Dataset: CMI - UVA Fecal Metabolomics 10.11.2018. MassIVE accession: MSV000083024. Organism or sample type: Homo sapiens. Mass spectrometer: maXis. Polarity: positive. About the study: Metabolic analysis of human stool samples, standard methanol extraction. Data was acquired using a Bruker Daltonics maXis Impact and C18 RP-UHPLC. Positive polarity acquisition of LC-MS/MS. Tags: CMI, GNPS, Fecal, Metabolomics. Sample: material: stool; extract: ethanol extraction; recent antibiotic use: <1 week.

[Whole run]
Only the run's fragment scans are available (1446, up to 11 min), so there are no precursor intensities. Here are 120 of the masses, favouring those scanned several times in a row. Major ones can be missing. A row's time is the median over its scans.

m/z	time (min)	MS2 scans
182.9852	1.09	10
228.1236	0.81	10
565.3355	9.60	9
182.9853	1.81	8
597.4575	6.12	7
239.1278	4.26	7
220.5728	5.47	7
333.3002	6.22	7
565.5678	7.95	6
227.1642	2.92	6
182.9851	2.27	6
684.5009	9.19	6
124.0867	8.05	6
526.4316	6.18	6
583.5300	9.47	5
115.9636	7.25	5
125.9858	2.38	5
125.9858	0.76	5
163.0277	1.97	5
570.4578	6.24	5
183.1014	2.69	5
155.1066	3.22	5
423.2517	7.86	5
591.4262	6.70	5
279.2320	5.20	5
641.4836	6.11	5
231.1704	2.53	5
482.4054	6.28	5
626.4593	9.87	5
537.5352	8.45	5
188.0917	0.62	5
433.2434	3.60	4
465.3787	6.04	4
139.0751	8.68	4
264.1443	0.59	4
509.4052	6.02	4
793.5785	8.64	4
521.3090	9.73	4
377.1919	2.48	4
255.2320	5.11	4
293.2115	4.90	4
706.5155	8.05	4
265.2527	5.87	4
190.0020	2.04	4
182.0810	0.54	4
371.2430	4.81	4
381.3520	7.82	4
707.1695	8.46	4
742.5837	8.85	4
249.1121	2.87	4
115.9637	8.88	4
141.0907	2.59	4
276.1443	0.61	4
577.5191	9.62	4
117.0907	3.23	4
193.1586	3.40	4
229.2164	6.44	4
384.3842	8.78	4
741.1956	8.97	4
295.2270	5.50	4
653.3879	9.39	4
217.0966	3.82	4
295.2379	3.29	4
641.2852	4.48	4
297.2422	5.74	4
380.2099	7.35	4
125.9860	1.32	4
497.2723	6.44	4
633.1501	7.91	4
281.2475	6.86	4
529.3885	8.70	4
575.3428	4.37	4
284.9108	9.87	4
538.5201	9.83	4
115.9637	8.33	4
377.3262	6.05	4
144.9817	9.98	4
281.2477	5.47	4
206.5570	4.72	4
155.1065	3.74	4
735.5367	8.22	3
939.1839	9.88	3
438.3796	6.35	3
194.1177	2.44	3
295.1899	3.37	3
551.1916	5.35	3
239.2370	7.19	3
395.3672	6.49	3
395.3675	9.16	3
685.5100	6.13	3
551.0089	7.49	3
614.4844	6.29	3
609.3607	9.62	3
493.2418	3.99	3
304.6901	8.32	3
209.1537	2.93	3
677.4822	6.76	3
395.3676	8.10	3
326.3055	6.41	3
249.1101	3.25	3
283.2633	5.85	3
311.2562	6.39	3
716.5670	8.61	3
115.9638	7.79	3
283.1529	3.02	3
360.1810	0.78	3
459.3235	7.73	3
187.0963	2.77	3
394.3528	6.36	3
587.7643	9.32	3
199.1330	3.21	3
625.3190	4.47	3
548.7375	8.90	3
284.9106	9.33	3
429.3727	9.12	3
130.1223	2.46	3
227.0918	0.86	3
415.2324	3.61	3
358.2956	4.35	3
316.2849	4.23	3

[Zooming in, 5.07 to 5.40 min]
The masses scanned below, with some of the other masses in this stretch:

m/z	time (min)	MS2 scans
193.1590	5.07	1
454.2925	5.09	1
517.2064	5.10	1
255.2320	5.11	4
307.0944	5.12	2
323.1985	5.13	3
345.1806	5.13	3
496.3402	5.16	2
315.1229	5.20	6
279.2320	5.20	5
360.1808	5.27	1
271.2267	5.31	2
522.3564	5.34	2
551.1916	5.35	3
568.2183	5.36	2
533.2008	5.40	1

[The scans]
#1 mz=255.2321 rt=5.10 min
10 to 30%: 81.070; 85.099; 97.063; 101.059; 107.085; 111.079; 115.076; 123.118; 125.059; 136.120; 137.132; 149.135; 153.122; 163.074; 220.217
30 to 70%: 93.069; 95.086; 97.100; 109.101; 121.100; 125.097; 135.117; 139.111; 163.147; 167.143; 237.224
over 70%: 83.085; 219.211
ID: The ion is C16H31O2+. Confidence 1.00.
Peaks:
  m/z 81.070 C6H9+ (C10H22O2 lost)
  m/z 83.085 C6H11+ (C10H20O2 lost)
  m/z 93.069 C7H9+
  m/z 95.086 C7H11+ (C9H20O2 lost)
  m/z 97.100 C7H13+ (C9H18O2 lost)
  m/z 101.059 C5H9O2+ (C11H22 lost)
  m/z 107.085 C8H11+
  m/z 109.101 C8H13+ (C8H18O2 lost)
  m/z 121.100 C9H13+
  m/z 135.117 C10H15+
  m/z 137.132 C10H17+ (C6H14O2 lost)
  m/z 139.111 C9H15O+ (C7H16O lost)
  m/z 167.143 C11H19O+ (C5H12O lost)
  m/z 219.211 C16H27+ (2 H2O lost)

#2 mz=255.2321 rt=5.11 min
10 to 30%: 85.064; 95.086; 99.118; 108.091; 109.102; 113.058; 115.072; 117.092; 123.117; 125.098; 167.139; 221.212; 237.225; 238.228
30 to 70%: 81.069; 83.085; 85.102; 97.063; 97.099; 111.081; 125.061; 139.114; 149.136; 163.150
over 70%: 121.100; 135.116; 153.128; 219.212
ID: The ion is C16H31O2+.

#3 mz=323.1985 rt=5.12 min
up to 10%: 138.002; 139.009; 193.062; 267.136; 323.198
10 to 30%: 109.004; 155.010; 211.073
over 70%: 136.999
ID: Likely butyl 3-dibutoxyphosphorylpropanoate, CCCCOC(=O)CCP(=O)(OCCCC)OCCCC (C15H31O5P, [M+H]+). Confidence 0.73.
Possible structures for C15H31O5P [M+H]+ (probability):
  butyl 3-dibutoxyphosphorylpropanoate, CCCCOC(=O)CCP(=O)(OCCCC)OCCCC, p=73%
  something else, p=27%
Peaks:
  m/z 109.004 C2H6O3P+
  m/z 136.999 C3H6O4P+ (C12H26O lost)
  m/z 155.010 C3H8O5P+ (C12H24 lost)
  m/z 193.062 C7H14O4P+ (C8H18O lost)
  m/z 211.073 C7H16O5P+ (C8H16 lost)
  m/z 267.136 C11H24O5P+ (C4H8 lost)
  m/z 323.198 C15H32O5P+ precursor

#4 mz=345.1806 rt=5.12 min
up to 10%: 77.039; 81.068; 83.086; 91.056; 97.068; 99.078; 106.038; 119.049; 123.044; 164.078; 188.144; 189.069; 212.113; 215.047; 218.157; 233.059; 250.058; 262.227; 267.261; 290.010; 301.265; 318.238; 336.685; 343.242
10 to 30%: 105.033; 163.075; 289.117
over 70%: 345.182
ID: Comes out with scan 3, and together they fit one molecule, C15H31O5P, as [M+H]+ there and [M+Na]+ here. Without that clue: Neutral losses: C4H8 to 289.117. By mass alone: 123.044 C7H7O2+, 83.086 C6H11+, 77.039 C6H5+. Formula: undetermined. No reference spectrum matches.

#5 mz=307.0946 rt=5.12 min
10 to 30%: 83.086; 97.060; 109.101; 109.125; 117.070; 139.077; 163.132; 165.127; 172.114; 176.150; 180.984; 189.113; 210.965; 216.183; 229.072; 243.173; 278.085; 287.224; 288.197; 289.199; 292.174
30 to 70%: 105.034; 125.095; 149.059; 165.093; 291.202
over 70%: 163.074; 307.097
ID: By mass alone: 117.070 C9H9+, 109.101 C8H13+. Formula: undetermined. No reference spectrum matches.

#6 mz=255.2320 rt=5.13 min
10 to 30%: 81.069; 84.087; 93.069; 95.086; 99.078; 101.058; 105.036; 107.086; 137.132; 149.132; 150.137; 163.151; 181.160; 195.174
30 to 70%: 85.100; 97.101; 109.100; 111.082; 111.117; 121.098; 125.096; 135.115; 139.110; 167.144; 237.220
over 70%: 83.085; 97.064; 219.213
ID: The ion is C16H31O2+. A better scan would help confirm this.

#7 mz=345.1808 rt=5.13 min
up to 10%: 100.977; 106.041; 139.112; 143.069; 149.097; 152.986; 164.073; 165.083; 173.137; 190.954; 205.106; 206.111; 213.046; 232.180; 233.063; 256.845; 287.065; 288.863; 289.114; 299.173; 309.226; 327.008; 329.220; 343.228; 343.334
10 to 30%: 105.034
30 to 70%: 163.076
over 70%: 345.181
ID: Elutes with scan 3, and together they fit one molecule, C15H31O5P, as [M+H]+ there and [M+Na]+ here. The ion is then C15H31NaO5P+.

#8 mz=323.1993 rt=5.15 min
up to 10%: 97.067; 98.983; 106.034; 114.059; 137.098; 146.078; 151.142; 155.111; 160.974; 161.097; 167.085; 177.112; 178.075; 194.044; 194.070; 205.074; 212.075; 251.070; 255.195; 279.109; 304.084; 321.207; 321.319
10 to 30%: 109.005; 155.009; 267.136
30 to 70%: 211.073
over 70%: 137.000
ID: [M+H]+ of C15H31O5P; best candidate, uncertain: butyl 3-dibutoxyphosphorylpropanoate, CCCCOC(=O)CCP(=O)(OCCCC)OCCCC. Confidence 0.67.
Possible structures for C15H31O5P [M+H]+ (probability):
  butyl 3-dibutoxyphosphorylpropanoate, CCCCOC(=O)CCP(=O)(OCCCC)OCCCC, p=67%
  something else, p=33%
Peaks:
  m/z 109.005 C2H6O3P+
  m/z 137.000 C3H6O4P+ (C12H26O lost)
  m/z 211.073 C7H16O5P+ (C8H16 lost)
  m/z 267.136 C11H24O5P+ (C4H8 lost)

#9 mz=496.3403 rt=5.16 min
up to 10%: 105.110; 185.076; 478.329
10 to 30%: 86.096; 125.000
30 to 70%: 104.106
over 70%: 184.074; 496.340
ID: [M+H]+ of LPC 16:0, C24H50NO7P (rule-based lipid annotation).
Peaks:
  m/z 86.096 C5H12N+
  m/z 104.106 C5H14NO+
  m/z 125.000 C2H6O4P+
  m/z 184.074 C5H15NO4P+
  m/z 478.329 C24H49NO6P+ (H2O lost)
  m/z 496.340 C24H51NO7P+ precursor

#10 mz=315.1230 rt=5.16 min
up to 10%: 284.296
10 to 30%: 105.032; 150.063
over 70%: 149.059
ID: Likely Diethylene glycol dibenzoate, O=C(OCCOCCOC(=O)c1ccccc1)c1ccccc1 (C18H18O5, [M+H]+). A better scan would help confirm this. Confidence 0.87.
Possible structures for C18H18O5 [M+H]+ (probability):
  Diethylene glycol dibenzoate, O=C(OCCOCCOC(=O)c1ccccc1)c1ccccc1, p=87%
  something else, p=13%
Peaks:
  m/z 105.032 C7H5O+ benzoyl
  m/z 149.059 C9H9O2+ (*CCOC(=O)c1ccccc1)

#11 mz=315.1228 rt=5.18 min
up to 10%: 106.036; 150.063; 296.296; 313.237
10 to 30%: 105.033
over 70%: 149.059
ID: Likely Diethylene glycol dibenzoate, O=C(OCCOCCOC(=O)c1ccccc1)c1ccccc1 (C18H18O5, [M+H]+). A better scan would help confirm this. Confidence 0.87.
Possible structures for C18H18O5 [M+H]+ (probability):
  Diethylene glycol dibenzoate, O=C(OCCOCCOC(=O)c1ccccc1)c1ccccc1, p=87%
  something else, p=13%
Peaks:
  m/z 105.033 C7H5O+ benzoyl
  m/z 149.059 C9H9O2+ (*CCOC(=O)c1ccccc1)

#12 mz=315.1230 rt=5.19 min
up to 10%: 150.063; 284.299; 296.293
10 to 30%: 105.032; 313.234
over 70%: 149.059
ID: Likely Diethylene glycol dibenzoate, O=C(OCCOCCOC(=O)c1ccccc1)c1ccccc1 (C18H18O5, [M+H]+). A better scan would help confirm this. Confidence 0.87.
Possible structures for C18H18O5 [M+H]+ (probability):
  Diethylene glycol dibenzoate, O=C(OCCOCCOC(=O)c1ccccc1)c1ccccc1, p=87%
  something else, p=13%
Peaks:
  m/z 149.059 C9H9O2+ (*CCOC(=O)c1ccccc1)

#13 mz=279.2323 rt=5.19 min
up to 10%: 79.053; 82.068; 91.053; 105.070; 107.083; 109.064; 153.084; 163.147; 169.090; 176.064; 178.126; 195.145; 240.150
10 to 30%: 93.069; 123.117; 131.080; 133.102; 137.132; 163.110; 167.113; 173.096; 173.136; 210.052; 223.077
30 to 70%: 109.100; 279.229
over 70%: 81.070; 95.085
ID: By mass alone: 137.132 C10H17+, 95.085 C7H11+, 81.070 C6H9+. Formula: undetermined. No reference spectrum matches.

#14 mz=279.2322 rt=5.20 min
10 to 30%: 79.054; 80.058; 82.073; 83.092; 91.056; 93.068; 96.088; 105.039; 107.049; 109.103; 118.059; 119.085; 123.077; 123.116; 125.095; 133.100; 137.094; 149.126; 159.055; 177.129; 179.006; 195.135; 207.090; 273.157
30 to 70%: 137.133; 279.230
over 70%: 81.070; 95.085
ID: The ion is C18H31O2+.

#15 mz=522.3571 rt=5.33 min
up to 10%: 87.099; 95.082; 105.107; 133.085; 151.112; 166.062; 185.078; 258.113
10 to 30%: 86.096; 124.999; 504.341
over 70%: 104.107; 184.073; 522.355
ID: Level 3: LPC 18:1 | C26H52NO7P | [M+H]+.
Peaks:
  m/z 86.096 C5H12N+
  m/z 104.107 C5H14NO+
  m/z 124.999 C2H6O4P+
  m/z 166.062 C5H13NO3P+
  m/z 184.073 C5H15NO4P+
  m/z 522.355 C26H53NO7P+ precursor

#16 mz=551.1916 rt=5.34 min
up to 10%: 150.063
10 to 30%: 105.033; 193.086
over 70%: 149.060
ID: The ion is C30H31O10+. Confidence 0.99.
Peaks:
  m/z 105.033 C7H5O+
  m/z 149.060 C9H9O2+
  m/z 193.086 C11H13O3+

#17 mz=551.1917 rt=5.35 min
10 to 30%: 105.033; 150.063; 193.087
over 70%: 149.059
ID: The ion is C30H31O10+. Confidence 0.99.
Peaks:
  m/z 105.033 C7H5O+
  m/z 149.059 C9H9O2+

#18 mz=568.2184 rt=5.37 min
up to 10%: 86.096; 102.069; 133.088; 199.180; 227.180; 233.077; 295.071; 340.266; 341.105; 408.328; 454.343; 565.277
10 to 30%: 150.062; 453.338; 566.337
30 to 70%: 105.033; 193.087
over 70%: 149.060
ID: C30H34NO10+; most likely C30H30O10 as [M+NH4]+. No structure assigned. Confidence 0.92.
Possible structures for C30H30O10 [M+NH4]+ (probability):
  O=C(OCCOCCOC(=O)c1ccccc1C(=O)OCCOCCOC(=O)c1ccccc1)c1ccccc1 (in silico), p=15%
  O=C(OCCOCCOC(=O)c1ccc(C(=O)OCCOCCOC(=O)c2ccccc2)cc1)c1ccccc1 (in silico), p=6%
  something else, p=79%
Peaks:
  m/z 105.033 C7H5O+
  m/z 149.060 C9H9O2+
  m/z 227.180 C17H23+

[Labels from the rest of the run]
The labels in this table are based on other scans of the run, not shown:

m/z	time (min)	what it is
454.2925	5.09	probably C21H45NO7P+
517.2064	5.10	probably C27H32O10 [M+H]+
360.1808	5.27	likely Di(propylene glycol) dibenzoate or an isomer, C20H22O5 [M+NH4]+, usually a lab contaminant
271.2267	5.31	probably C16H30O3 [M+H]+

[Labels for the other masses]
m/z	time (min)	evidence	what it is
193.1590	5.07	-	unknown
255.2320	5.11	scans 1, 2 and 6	C16H31O2+
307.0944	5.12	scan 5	unknown
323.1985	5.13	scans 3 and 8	likely butyl 3-dibutoxyphosphorylpropanoate, C15H31O5P [M+H]+, usually a lab contaminant
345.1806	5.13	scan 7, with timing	probably [M+Na]+ of the molecule that gives 323.1985 (likely butyl 3-dibutoxyphosphorylpropanoate), usually a lab contaminant
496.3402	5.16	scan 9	LPC 16:0, C24H50NO7P [M+H]+
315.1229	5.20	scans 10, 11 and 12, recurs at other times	likely Diethylene glycol dibenzoate, C18H18O5 [M+H]+, usually a lab contaminant (perhaps background, or a peak's tail)
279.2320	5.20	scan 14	probably C18H31O2+
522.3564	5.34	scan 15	LPC 18:1, C26H52NO7P [M+H]+
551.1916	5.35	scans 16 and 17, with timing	probably [M+H]+ of the molecule that gives 568.2183 (C30H30O10)
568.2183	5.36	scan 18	probably C30H30O10 [M+NH4]+
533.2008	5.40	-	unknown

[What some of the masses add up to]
- At 5.13 min, 2 masses probably come from one molecule, likely butyl 3-dibutoxyphosphorylpropanoate (C15H31O5P), usually a lab contaminant: 323.1985 [M+H]+ and 345.1806 [M+Na]+.
- At 5.36 min, 2 masses probably come from one molecule, C30H30O10: 568.2183 [M+NH4]+ and 551.1916 [M+H]+.